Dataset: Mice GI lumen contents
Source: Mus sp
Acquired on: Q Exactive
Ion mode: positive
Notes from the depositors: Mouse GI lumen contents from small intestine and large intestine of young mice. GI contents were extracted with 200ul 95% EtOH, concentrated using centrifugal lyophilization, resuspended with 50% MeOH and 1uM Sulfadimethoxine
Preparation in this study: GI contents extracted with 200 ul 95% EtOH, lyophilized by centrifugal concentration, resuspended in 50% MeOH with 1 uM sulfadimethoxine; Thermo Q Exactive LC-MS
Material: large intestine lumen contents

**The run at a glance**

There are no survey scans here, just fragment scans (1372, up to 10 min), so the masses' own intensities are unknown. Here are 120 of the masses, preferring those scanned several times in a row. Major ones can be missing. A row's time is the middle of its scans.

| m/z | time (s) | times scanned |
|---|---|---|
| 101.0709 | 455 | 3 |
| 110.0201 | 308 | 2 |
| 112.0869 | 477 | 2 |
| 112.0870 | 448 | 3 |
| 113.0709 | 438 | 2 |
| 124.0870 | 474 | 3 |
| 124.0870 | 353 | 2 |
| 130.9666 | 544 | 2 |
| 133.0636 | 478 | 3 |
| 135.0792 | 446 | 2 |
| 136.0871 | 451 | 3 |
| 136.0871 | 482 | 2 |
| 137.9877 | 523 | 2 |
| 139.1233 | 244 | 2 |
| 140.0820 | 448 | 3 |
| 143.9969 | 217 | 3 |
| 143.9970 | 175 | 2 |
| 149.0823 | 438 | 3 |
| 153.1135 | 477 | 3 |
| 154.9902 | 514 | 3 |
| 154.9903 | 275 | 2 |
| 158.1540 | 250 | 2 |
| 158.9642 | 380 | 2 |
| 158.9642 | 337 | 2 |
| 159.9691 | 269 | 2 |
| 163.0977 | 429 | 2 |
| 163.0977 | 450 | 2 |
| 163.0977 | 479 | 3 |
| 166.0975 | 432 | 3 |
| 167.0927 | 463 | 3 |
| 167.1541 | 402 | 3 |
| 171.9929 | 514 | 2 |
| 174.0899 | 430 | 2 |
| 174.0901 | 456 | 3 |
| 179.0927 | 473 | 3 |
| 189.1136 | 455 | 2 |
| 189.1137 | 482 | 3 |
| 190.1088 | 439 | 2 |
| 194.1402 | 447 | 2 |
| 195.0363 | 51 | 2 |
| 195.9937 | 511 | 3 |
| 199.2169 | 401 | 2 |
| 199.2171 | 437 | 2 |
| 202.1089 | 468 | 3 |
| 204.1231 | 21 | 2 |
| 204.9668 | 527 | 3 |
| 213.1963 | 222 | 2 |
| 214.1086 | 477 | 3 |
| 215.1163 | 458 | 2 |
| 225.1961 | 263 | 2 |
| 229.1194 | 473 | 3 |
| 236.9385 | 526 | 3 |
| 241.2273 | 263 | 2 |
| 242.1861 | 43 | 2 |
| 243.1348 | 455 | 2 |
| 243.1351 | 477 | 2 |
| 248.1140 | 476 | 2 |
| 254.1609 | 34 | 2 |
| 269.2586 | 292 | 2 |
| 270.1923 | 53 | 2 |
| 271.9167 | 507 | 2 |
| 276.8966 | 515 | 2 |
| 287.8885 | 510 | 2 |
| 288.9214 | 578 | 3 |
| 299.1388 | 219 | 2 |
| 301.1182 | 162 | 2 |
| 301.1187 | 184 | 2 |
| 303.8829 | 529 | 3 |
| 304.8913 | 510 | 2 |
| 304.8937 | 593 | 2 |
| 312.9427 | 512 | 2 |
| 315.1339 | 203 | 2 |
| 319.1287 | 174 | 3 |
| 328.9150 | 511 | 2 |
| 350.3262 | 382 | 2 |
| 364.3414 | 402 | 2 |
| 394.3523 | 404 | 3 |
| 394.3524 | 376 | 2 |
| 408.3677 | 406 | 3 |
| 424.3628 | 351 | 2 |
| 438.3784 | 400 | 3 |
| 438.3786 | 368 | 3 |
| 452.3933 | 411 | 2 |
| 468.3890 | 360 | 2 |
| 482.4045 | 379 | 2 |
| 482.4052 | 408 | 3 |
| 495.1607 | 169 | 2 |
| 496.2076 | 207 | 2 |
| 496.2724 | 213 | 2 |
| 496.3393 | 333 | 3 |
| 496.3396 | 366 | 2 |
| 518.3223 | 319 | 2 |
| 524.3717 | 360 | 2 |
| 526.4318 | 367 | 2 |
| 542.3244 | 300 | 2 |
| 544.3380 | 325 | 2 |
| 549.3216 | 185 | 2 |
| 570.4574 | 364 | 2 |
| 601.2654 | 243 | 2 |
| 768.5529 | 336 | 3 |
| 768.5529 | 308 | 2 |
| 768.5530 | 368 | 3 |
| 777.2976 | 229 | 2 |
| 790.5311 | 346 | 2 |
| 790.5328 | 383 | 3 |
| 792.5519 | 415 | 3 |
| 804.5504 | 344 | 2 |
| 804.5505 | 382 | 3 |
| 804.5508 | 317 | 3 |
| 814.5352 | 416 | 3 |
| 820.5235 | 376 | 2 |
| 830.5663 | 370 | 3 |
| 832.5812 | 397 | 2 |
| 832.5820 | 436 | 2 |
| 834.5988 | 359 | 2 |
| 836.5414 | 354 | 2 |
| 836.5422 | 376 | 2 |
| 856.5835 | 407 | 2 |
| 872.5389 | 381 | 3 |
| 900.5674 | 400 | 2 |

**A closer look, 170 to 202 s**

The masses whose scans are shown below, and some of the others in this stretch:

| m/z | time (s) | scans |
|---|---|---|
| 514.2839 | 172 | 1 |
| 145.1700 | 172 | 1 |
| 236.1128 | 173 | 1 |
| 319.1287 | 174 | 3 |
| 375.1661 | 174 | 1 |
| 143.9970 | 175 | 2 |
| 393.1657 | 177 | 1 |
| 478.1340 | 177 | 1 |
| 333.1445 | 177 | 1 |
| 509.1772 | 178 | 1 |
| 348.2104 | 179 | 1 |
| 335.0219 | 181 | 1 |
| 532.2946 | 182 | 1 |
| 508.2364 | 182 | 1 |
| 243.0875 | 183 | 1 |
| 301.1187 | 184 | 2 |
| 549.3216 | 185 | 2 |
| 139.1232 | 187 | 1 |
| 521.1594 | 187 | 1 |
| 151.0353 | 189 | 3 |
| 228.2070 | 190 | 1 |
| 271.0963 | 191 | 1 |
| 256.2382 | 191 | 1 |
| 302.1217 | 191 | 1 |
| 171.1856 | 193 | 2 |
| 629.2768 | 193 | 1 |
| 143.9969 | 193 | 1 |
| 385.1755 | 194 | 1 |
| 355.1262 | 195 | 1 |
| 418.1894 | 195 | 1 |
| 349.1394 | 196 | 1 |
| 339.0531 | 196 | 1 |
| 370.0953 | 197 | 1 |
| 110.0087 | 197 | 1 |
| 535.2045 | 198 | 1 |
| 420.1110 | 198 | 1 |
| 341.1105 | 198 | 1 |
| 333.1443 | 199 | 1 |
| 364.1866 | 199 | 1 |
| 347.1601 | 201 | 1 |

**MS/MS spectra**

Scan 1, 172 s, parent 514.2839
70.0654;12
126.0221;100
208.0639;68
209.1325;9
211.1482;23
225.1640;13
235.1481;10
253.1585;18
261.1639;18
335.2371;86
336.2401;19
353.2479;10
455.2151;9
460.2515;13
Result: Ion formula C26H44NO7S+; adduct and structure open. (p = 1.00). Class: Steroids and steroid derivatives.
Peak formulas, by exact mass:
- 70.0654: C4H8N+
- 126.0221: C2H8NO3S+
- 208.0639: C7H14NO4S+
- 209.1325: C16H17+
- 211.1482: C16H19+
- 225.1640: C17H21+
- 235.1481: C18H19+
- 253.1585: C18H21O+
- 261.1639: C20H21+
- 335.2371: C24H31O+
- 353.2479: C24H33O2+
- 460.2515: C26H38NO4S+ (3 H2O lost)

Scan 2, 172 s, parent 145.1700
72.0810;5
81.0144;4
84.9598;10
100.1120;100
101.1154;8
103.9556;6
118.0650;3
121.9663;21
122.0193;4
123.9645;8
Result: Likely formula C8H20N2 ([M+H]+, ion C8H21N2+). (p = 0.92). Class: Organonitrogen compounds.
Structure candidates for C8H20N2 [M+H]+, most likely first:
- N,N'-diethylbutane-1,4-diamine, CCNCCCCNCC: 27%
- not listed: 73%
Peak formulas, by exact mass:
- 72.0810: C4H10N+ (C4H11N lost)
- 100.1120: C6H14N+ (C2H7N lost)

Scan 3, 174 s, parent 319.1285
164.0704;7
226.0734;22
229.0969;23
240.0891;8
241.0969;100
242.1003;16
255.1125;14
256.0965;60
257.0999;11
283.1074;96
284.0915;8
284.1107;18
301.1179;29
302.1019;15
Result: Likely formula C16H18N2O5 ([M+H]+, ion C16H19N2O5+). (p = 0.98).
Structure candidates for C16H18N2O5 [M+H]+, most likely first:
- C=CC1=C(C)C(=O)NC1(O)C=C1NC(=O)C(CCC(=O)O)=C1C: 19%
- C=CC1=C(C)C(=O)NC1=CC1(O)NC(=O)C(CCC(=O)O)=C1C: 8%
- C=CC1=C(C)C(O)(C=C2NC(=O)C(CCC(=O)O)=C2C)NC1=O: 6%
- not listed: 67%
Peak formulas, by exact mass:
- 164.0704: C9H10NO2+ (C7H9NO3 lost)
- 226.0734: C13H10N2O2+•
- 229.0969: C13H13N2O2+ (C3H6O3 lost)
- 241.0969: C14H13N2O2+ (C2H6O3 lost)
- 255.1125: C15H15N2O2+ (CH2O2 + H2O lost)
- 256.0965: C15H14NO3+ (CH5NO2 lost)
- 283.1074: C16H15N2O3+ (2 H2O lost)
- 284.0915: C16H14NO4+ (H2O + NH3 lost)
- 301.1179: C16H17N2O4+ (H2O lost)
- 302.1019: C16H16NO5+ (NH3 lost)

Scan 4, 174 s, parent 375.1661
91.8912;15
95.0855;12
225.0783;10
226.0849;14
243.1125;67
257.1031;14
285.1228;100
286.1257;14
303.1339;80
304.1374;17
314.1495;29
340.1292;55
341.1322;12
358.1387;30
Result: Likely formula C18H22N4O5 ([M+H]+, ion C18H23N4O5+). (p = 0.78).
Peak formulas, by exact mass:
- 95.0855: C7H11+
- 225.0783: C14H11NO2+•
- 226.0849: C12H10N4O+•
- 243.1125: C14H15N2O2+ (C4H8N2O3 lost)
- 257.1031: C13H13N4O2+ (C5H10O3 lost)
- 285.1228: C16H17N2O3+ (C2H6N2O2 lost)
- 303.1339: C16H19N2O4+ (C2H4N2O lost)
- 314.1495: C17H20N3O3+ (CH3NO2 lost)
- 340.1292: C18H18N3O4+ (H2O + NH3 lost)
- 358.1387: C18H20N3O5+ (NH3 lost)

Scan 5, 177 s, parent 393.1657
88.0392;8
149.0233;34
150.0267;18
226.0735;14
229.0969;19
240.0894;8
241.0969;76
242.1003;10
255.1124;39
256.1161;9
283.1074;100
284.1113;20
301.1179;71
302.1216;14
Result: By mass alone: 88.0392 C3H6NO2+.

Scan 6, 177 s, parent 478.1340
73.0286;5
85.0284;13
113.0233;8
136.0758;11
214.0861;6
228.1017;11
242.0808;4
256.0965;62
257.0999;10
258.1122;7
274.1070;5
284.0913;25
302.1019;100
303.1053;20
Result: Ion formula C22H24NO11+; adduct and structure open. (p = 0.94).
Peak formulas, by exact mass:
- 73.0286: C3H5O2+
- 85.0284: C4H5O2+
- 113.0233: C5H5O3+
- 136.0758: C8H10NO+
- 214.0861: C13H12NO2+
- 228.1017: C14H14NO2+
- 242.0808: C14H12NO3+
- 256.0965: C15H14NO3+
- 258.1122: C15H16NO3+
- 274.1070: C15H16NO4+
- 284.0913: C16H14NO4+ (C6H10O7 lost)
- 302.1019: C16H16NO5+ (C6H8O6 lost)

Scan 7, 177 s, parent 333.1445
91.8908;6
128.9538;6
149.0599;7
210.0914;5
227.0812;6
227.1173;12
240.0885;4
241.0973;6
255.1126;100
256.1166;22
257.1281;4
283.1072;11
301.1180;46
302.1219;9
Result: Likely formula C17H20N2O5 ([M+H]+, ion C17H21N2O5+). (p = 0.97).
Peak formulas, by exact mass:
- 149.0599: C9H9O2+ (C8H12N2O3 lost)
- 210.0914: C14H12NO+ (C3H9NO4 lost)
- 227.0812: C13H11N2O2+ (C4H10O3 lost)
- 227.1173: C14H15N2O+ (C3H6O4 lost)
- 241.0973: C14H13N2O2+ (C3H8O3 lost)
- 255.1126: C15H15N2O2+ (C2H6O3 lost)
- 257.1281: C15H17N2O2+ (C2H4O3 lost)
- 283.1072: C16H15N2O3+
- 301.1180: C16H17N2O4+ (CH4O lost)

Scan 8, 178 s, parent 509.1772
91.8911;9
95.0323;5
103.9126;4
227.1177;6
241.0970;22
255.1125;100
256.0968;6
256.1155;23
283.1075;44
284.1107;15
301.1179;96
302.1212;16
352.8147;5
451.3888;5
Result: Tentative formulas, best first: C23H29N2O11+, score 0.24; C24H33N2O6S2+, score 0.10.

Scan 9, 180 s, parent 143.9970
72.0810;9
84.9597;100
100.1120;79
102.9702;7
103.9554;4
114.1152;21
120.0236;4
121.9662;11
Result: Reads as inorganic or metal-containing ion. This scan alone may not settle the call. (p = 0.78)

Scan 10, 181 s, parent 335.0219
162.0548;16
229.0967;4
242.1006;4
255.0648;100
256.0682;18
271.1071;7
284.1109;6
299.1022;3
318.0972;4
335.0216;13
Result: Likely formula C15H10O7S ([M+H]+, ion C15H11O7S+). This scan alone may not settle the call. (p = 0.77).
Peak formulas, by exact mass:
- 255.0648: C15H11O4+ (SO3 lost)
- 335.0216: C15H11O7S+ precursor

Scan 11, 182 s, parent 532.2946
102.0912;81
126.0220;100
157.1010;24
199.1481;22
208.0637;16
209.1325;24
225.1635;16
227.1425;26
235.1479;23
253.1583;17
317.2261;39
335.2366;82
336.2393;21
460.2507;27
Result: Likely formula C26H45NO8S ([M+H]+, ion C26H46NO8S+). (p = 0.93). Class: Steroids and steroid derivatives.
Structure candidates for C26H45NO8S [M+H]+, most likely first:
- CC(CCC(=O)NCCS(=O)(=O)O)C1CCC2(O)C3C(O)CC4CC(O)CC(O)C4(C)C3CCC12C: 4%
- CC(CCC(=O)NCCS(=O)(=O)O)C1CCC2C3C(O)C(O)C4CC(O)CCC4(C)C3CC(O)C12C (in silico): 3%
- CC(CCC(=O)NCCS(=O)(=O)O)C1CCC2C3C(O)CC4CC(O)CC(O)C4(C)C3CC(O)C12C (in silico): 3%
- not listed: 90%
Peak formulas, by exact mass:
- 102.0912: C5H12NO+
- 126.0220: C2H8NO3S+
- 157.1010: C12H13+
- 199.1481: C15H19+
- 208.0637: C7H14NO4S+
- 209.1325: C16H17+
- 225.1635: C17H21+
- 227.1425: C16H19O+
- 235.1479: C18H19+
- 253.1583: C18H21O+
- 317.2261: C24H29+
- 335.2366: C24H31O+
- 460.2507: C26H38NO4S+

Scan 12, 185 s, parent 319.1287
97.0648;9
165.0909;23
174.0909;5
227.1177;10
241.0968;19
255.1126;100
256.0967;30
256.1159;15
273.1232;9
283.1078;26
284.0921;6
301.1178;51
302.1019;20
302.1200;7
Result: Likely formula C16H18N2O5 ([M+H]+, ion C16H19N2O5+). (p = 0.85).
Structure candidates for C16H18N2O5 [M+H]+, most likely first:
- C=CC1=C(C)C(=O)NC1=CC1(O)NC(=O)C(CCC(=O)O)=C1C: 16%
- C=CC1=C(C)C(=O)NC1(O)C=C1NC(=O)C(CCC(=O)O)=C1C: 15%
- C=CC1=C(C)C(O)(C=C2NC(=O)C(CCC(=O)O)=C2C)NC1=O: 12%
- C=CC1=C(C)C(=CC2(O)NC(=O)C(CCC(=O)O)=C2C)NC1=O: 12%
- not listed: 45%
Peak formulas, by exact mass:
- 97.0648: C6H9O+
- 165.0909: C10H13O2+ (C6H6N2O3 lost)
- 174.0909: C11H12NO+ (C5H7NO4 lost)
- 227.1177: C14H15N2O+ (C2H4O4 lost)
- 241.0968: C14H13N2O2+ (C2H6O3 lost)
- 255.1126: C15H15N2O2+ (CH2O2 + H2O lost)
- 256.0967: C15H14NO3+ (CH5NO2 lost)
- 273.1232: C15H17N2O3+ (CH2O2 lost)
- 283.1078: C16H15N2O3+ (2 H2O lost)
- 284.0921: C16H14NO4+ (H2O + NH3 lost)
- 301.1178: C16H17N2O4+ (H2O lost)
- 302.1019: C16H16NO5+ (NH3 lost)

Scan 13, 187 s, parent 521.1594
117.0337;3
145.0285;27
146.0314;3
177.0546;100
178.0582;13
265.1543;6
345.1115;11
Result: Likely formula C24H28N2O9S ([M+H]+, ion C24H29N2O9S+). (p = 0.98).
Structure candidates for C24H28N2O9S [M+H]+, most likely first:
- COc1cc(C=CC(=O)NCCCCNC(=O)C=Cc2ccc(OS(=O)(=O)O)c(OC)c2)ccc1O (in silico): 14%
- not listed: 86%
Peak formulas, by exact mass:
- 145.0285: C9H5O2+
- 177.0546: C10H9O3+
- 265.1543: C14H21N2O3+

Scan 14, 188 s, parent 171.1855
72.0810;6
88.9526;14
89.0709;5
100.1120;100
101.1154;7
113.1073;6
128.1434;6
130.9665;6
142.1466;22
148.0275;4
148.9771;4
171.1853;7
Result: Likely formula C10H22N2 ([M+H]+, ion C10H23N2+). (p = 0.88).
Structure candidates for C10H22N2 [M+H]+, most likely first:
- N,N,N',N'-tetraethylethene-1,2-diamine, CCN(C=CN(CC)CC)CC: 17%
- not listed: 83%
Peak formulas, by exact mass:
- 72.0810: C4H10N+ (C6H13N lost)
- 100.1120: C6H14N+ (C4H9N lost)
- 113.1073: C6H13N2+ (C4H10 lost)
- 128.1434: C8H18N+ (C2H5N lost)
- 171.1853: C10H23N2+ precursor

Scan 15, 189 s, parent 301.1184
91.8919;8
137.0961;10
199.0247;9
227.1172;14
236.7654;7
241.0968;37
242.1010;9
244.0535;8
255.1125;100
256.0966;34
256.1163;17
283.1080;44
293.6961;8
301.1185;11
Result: Likely formula C16H16N2O4 ([M+H]+, ion C16H17N2O4+). (p = 0.80).
Structure candidates for C16H16N2O4 [M+H]+, most likely first:
- C=CC1=C(C)C(=CC2=C(C)C(=CCC(=O)O)C(=O)N2)NC1=O (in silico): 5%
- C=CC1=C(C)C(=O)NC1=CC1=C(C)C(=CCC(=O)O)C(=O)N1 (in silico): 5%
- not listed: 90%
Peak formulas, by exact mass:
- 137.0961: C9H13O+ (C7H4N2O3 lost)
- 227.1172: C14H15N2O+ (C2H2O3 lost)
- 241.0968: C14H13N2O2+ (C2H4O2 lost)
- 255.1125: C15H15N2O2+ (CH2O2 lost)
- 256.0966: C15H14NO3+ (CH3NO lost)
- 283.1080: C16H15N2O3+ (H2O lost)
- 301.1185: C16H17N2O4+ precursor

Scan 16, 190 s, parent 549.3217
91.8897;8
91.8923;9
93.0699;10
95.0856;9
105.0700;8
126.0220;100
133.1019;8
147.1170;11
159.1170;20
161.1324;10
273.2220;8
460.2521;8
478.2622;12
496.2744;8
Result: Likely formula C26H45NO8S ([M+NH4]+, ion C26H49N2O8S+). (p = 0.74).
Structure candidates for C26H45NO8S [M+NH4]+, most likely first:
- CC(CC(O)C(=O)NCCS(=O)(=O)O)C1CC(O)C2C3C(O)CC4CC(O)CCC4(C)C3CCC12C: 15%
- CC(CC(O)C(=O)NCCS(=O)(=O)O)C1CCC2C3C(O)C(O)C4CC(O)CCC4(C)C3CCC12C (in silico): 8%
- not listed: 77%
Peak formulas, by exact mass:
- 93.0699: C7H9+
- 95.0856: C7H11+
- 105.0700: C8H9+
- 126.0220: C2H8NO3S+
- 133.1019: C10H13+
- 147.1170: C11H15+
- 159.1170: C12H15+
- 161.1324: C12H17+
- 273.2220: C19H29O+
- 460.2521: C26H38NO4S+
- 478.2622: C26H40NO5S+
- 496.2744: C26H42NO6S+ (2 H2O + NH3 lost)

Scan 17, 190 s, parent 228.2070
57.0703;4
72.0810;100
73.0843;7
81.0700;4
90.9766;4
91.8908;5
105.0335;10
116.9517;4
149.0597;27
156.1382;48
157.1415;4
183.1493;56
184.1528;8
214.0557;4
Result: Ion formula C12H26N3O+; adduct and structure open. (p = 0.92).
Peak formulas, by exact mass:
- 72.0810: C4H10N+ (C8H16N2O lost)
- 105.0335: C7H5O+
- 156.1382: C9H18NO+ (C3H8N2 lost)
- 183.1493: C10H19N2O+ (C2H7N lost)

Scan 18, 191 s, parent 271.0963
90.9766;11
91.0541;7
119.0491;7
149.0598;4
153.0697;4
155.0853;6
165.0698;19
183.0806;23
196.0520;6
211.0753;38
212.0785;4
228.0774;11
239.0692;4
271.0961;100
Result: Likely formula C16H14O4 ([M+H]+, ion C16H15O4+). (p = 0.83).
Structure candidates for C16H14O4 [M+H]+, most likely first:
- COc1cc(C=Cc2ccc(O)cc2)cc(C=O)c1O (in silico): 12%
- COc1cc(C=Cc2ccc(O)c(C=O)c2)ccc1O: 4%
- not listed: 84%
Peak formulas, by exact mass:
- 91.0541: C7H7+ (C9H8O4 lost)
- 119.0491: C8H7O+ (C8H8O3 lost)
- 149.0598: C9H9O2+ (C7H6O2 lost)
- 153.0697: C12H9+ (C4H6O4 lost)
- 155.0853: C12H11+ (C4H4O4 lost)
- 165.0698: C13H9+ (C3H6O4 lost)
- 183.0806: C13H11O+ (C3H4O3 lost)
- 196.0520: C13H8O2+•
- 211.0753: C14H11O2+ (C2H4O2 lost)
- 228.0774: C14H12O3+•
- 271.0961: C16H15O4+ precursor

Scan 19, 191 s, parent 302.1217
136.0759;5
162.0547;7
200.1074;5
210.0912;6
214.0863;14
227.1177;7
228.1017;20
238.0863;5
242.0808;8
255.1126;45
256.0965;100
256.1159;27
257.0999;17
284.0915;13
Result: Mass differences fit CH2O2 to 256.1159. By mass alone: 136.0759 C8H10NO+.

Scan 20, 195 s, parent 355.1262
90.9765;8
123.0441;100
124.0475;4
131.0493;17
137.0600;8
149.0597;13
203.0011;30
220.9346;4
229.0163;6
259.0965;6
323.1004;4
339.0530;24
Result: Likely formula C17H20N2O5 ([M+Na]+, ion C17H20N2NaO5+). This ion alone may not settle the call. (p = 0.90).
Peak formulas, by exact mass:
- 123.0441: C7H7O2+
- 131.0493: C9H7O+
- 137.0600: C8H9O2+
- 149.0597: C9H9O2+
- 259.0965: C15H15O4+ (C2H5N2NaO lost)

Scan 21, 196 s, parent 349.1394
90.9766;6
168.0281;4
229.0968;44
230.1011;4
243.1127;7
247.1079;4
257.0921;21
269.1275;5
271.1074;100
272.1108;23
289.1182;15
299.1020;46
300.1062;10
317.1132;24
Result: Likely formula C17H20N2O6 ([M+H]+, ion C17H21N2O6+). (p = 0.75).
Peak formulas, by exact mass:
- 229.0968: C13H13N2O2+ (C4H8O4 lost)
- 243.1127: C14H15N2O2+ (C3H6O4 lost)
- 247.1079: C13H15N2O3+ (C4H6O3 lost)
- 257.0921: C14H13N2O3+ (C3H8O3 lost)
- 269.1275: C16H17N2O2+ (CH4O4 lost)
- 271.1074: C15H15N2O3+ (C2H6O3 lost)
- 289.1182: C15H17N2O4+ (C2H4O2 lost)
- 299.1020: C16H15N2O4+
- 317.1132: C16H17N2O5+ (CH4O lost)

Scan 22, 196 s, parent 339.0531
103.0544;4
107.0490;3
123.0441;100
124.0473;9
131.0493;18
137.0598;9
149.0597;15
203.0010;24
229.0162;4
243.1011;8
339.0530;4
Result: Ion formula probably C15H15O7S+. (p = 0.76).
Peak formulas, by exact mass:
- 123.0441: C7H7O2+
- 131.0493: C9H7O+
- 137.0598: C8H9O2+
- 149.0597: C9H9O2+ (C6H6O5S lost)
- 203.0010: C7H7O5S+ (C8H8O2 lost)
- 243.1011: C15H15O3+ (O4S lost)
- 339.0530: C15H15O7S+ precursor

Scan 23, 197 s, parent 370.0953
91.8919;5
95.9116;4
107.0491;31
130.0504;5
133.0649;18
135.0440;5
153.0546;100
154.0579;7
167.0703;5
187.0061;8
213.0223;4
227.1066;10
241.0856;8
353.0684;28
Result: Likely formula C16H16O7S ([M+NH4]+, ion C16H20NO7S+). (p = 0.95).
Peak formulas, by exact mass:
- 107.0491: C7H7O+
- 133.0649: C9H9O+
- 135.0440: C8H7O2+
- 153.0546: C8H9O3+
- 167.0703: C9H11O3+
- 187.0061: C7H7O4S+ (C9H13NO3 lost)
- 213.0223: C9H9O4S+ (C7H11NO3 lost)
- 227.1066: C15H15O2+ (CH5NO5S lost)
- 241.0856: C15H13O3+
- 353.0684: C16H17O7S+ (NH3 lost)

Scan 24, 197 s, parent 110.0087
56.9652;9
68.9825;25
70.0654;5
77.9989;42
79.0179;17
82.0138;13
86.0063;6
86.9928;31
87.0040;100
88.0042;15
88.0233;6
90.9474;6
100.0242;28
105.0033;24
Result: Reads as magnesium adduct ion (MgC3H4NO2+). (p = 0.94)

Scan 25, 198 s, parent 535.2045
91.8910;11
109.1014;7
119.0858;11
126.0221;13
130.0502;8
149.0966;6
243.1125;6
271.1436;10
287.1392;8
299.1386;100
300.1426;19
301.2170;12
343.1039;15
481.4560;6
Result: By mass alone: 149.0966 C10H13O+, 130.0502 C5H8NO3+, 119.0858 C9H11+, 109.1014 C8H13+.

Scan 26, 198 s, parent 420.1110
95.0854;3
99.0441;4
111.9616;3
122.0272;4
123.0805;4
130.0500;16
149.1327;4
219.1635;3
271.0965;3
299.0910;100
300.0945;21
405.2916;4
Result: By mass alone: 130.0500 C5H8NO3+. Tentative formulas, best first: C20H22NO7S+, score 0.47.

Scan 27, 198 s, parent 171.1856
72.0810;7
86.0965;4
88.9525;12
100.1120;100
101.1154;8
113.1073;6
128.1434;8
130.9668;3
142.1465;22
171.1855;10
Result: Likely formula C10H22N2 ([M+H]+, ion C10H23N2+). (p = 0.88).
Structure candidates for C10H22N2 [M+H]+, most likely first:
- N,N,N',N'-tetraethylethene-1,2-diamine, CCN(C=CN(CC)CC)CC: 17%
- not listed: 83%
Peak formulas, by exact mass:
- 72.0810: C4H10N+ (C6H13N lost)
- 100.1120: C6H14N+ (C4H9N lost)
- 113.1073: C6H13N2+ (C4H10 lost)
- 128.1434: C8H18N+ (C2H5N lost)
- 171.1855: C10H23N2+ precursor

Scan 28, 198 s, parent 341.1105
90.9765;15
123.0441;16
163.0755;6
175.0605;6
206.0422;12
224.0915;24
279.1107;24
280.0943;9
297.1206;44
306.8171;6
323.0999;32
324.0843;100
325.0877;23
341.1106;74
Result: Ion formula C16H18N2NaO5+; adduct and structure open. This ion alone may not settle the call. (p = 0.92).
Peak formulas, by exact mass:
- 123.0441: C7H7O2+
- 163.0755: C10H11O2+ (C6H7N2NaO3 lost)
- 175.0605: C7H11O5+ (C9H7N2Na lost)
- 206.0422: C8H9NNaO4+ (C8H9NO lost)
- 224.0915: C11H14NO4+ (C5H4NNaO lost)
- 279.1107: C15H16N2NaO2+ (CH2O3 lost)
- 280.0943: C15H15NNaO3+ (CH3NO2 lost)
- 297.1206: C15H18N2NaO3+ (CO2 lost)
- 323.0999: C16H16N2NaO4+ (H2O lost)
- 324.0843: C16H15NNaO5+ (NH3 lost)
- 341.1106: C16H18N2NaO5+ precursor

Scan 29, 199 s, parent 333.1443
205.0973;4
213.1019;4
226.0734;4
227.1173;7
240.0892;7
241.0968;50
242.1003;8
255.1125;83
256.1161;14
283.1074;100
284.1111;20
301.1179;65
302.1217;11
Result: Appears at about the same time as scan 20, and the two masses fit one molecule, C17H20N2O5, as [M+Na]+ there and [M+H]+ here. That would make the ion C17H21N2O5+.
Peak formulas, by exact mass:
- 213.1019: C13H13N2O+ (C4H8O4 lost)
- 227.1173: C14H15N2O+ (C3H6O4 lost)
- 241.0968: C14H13N2O2+ (C3H8O3 lost)
- 255.1125: C15H15N2O2+ (C2H6O3 lost)
- 283.1074: C16H15N2O3+
- 301.1179: C16H17N2O4+ (CH4O lost)

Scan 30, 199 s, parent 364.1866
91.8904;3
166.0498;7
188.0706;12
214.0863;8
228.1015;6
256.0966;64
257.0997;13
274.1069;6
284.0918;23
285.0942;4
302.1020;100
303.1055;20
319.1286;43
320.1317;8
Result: Ion formula probably C18H26N3O5+. This ion alone may not settle the call. Some main peaks are unassigned, so the spectrum may be mixed.

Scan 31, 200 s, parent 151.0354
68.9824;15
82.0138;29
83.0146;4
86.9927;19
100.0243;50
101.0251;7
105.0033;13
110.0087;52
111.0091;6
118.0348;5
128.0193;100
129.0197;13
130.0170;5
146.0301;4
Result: Reads as magnesium adduct ion (MgC5H7N2O2+). (p = 0.79)

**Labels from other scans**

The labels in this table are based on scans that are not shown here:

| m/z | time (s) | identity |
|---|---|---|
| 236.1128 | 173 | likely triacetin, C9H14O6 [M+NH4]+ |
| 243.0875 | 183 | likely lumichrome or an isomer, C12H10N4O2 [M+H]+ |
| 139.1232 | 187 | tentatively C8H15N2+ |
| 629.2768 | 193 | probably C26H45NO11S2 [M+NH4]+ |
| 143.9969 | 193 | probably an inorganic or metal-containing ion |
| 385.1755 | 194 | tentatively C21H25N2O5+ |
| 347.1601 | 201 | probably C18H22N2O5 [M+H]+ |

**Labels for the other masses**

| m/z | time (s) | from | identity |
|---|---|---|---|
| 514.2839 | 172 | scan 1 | C26H44NO7S+ |
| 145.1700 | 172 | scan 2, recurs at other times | probably C8H20N2 [M+H]+ (perhaps background, or a peak's tail) |
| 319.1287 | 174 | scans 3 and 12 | probably C16H18N2O5 [M+H]+ |
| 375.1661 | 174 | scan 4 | probably C18H22N4O5 [M+H]+ |
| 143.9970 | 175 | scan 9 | probably an inorganic or metal-containing ion |
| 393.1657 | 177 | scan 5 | unlabelled |
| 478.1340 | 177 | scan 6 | C22H24NO11+ |
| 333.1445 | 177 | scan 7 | probably C17H20N2O5 [M+H]+ |
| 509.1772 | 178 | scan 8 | unlabelled |
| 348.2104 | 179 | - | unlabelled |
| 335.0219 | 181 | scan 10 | probably C15H10O7S [M+H]+ |
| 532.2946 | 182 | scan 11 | probably C26H45NO8S [M+H]+ |
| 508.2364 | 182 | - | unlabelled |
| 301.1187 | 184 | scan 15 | probably C16H16N2O4 [M+H]+ |
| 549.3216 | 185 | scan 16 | probably C26H45NO8S [M+NH4]+ |
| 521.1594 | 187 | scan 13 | probably C24H28N2O9S [M+H]+ |
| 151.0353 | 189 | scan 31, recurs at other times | probably a magnesium adduct ion (perhaps background, or a peak's tail) |
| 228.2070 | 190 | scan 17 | C12H26N3O+ |
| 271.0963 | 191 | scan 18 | probably C16H14O4 [M+H]+ |
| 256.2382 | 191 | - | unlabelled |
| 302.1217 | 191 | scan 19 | unlabelled |
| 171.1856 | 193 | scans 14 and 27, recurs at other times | probably C10H22N2 [M+H]+ (perhaps background, or a peak's tail) |
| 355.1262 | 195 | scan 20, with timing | probably [M+Na]+ of the molecule that gives 333.1443 (C17H20N2O5) |
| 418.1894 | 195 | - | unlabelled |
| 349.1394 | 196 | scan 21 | probably C17H20N2O6 [M+H]+ |
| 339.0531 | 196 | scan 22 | tentatively C15H15O7S+ |
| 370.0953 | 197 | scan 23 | probably C16H16O7S [M+NH4]+ |
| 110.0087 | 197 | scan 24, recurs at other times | probably a magnesium adduct ion (perhaps background, or a peak's tail) |
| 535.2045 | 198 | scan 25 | unlabelled |
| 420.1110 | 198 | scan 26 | unlabelled |
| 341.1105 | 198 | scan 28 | probably C16H18N2NaO5+ |
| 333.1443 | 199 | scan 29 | probably C17H20N2O5 [M+H]+ |
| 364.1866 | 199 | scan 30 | tentatively C18H26N3O5+ (the spectrum may be mixed) |

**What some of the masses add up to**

- At 199 s, 2 masses probably come from one molecule, C17H20N2O5: 333.1443 [M+H]+ and 355.1262 [M+Na]+.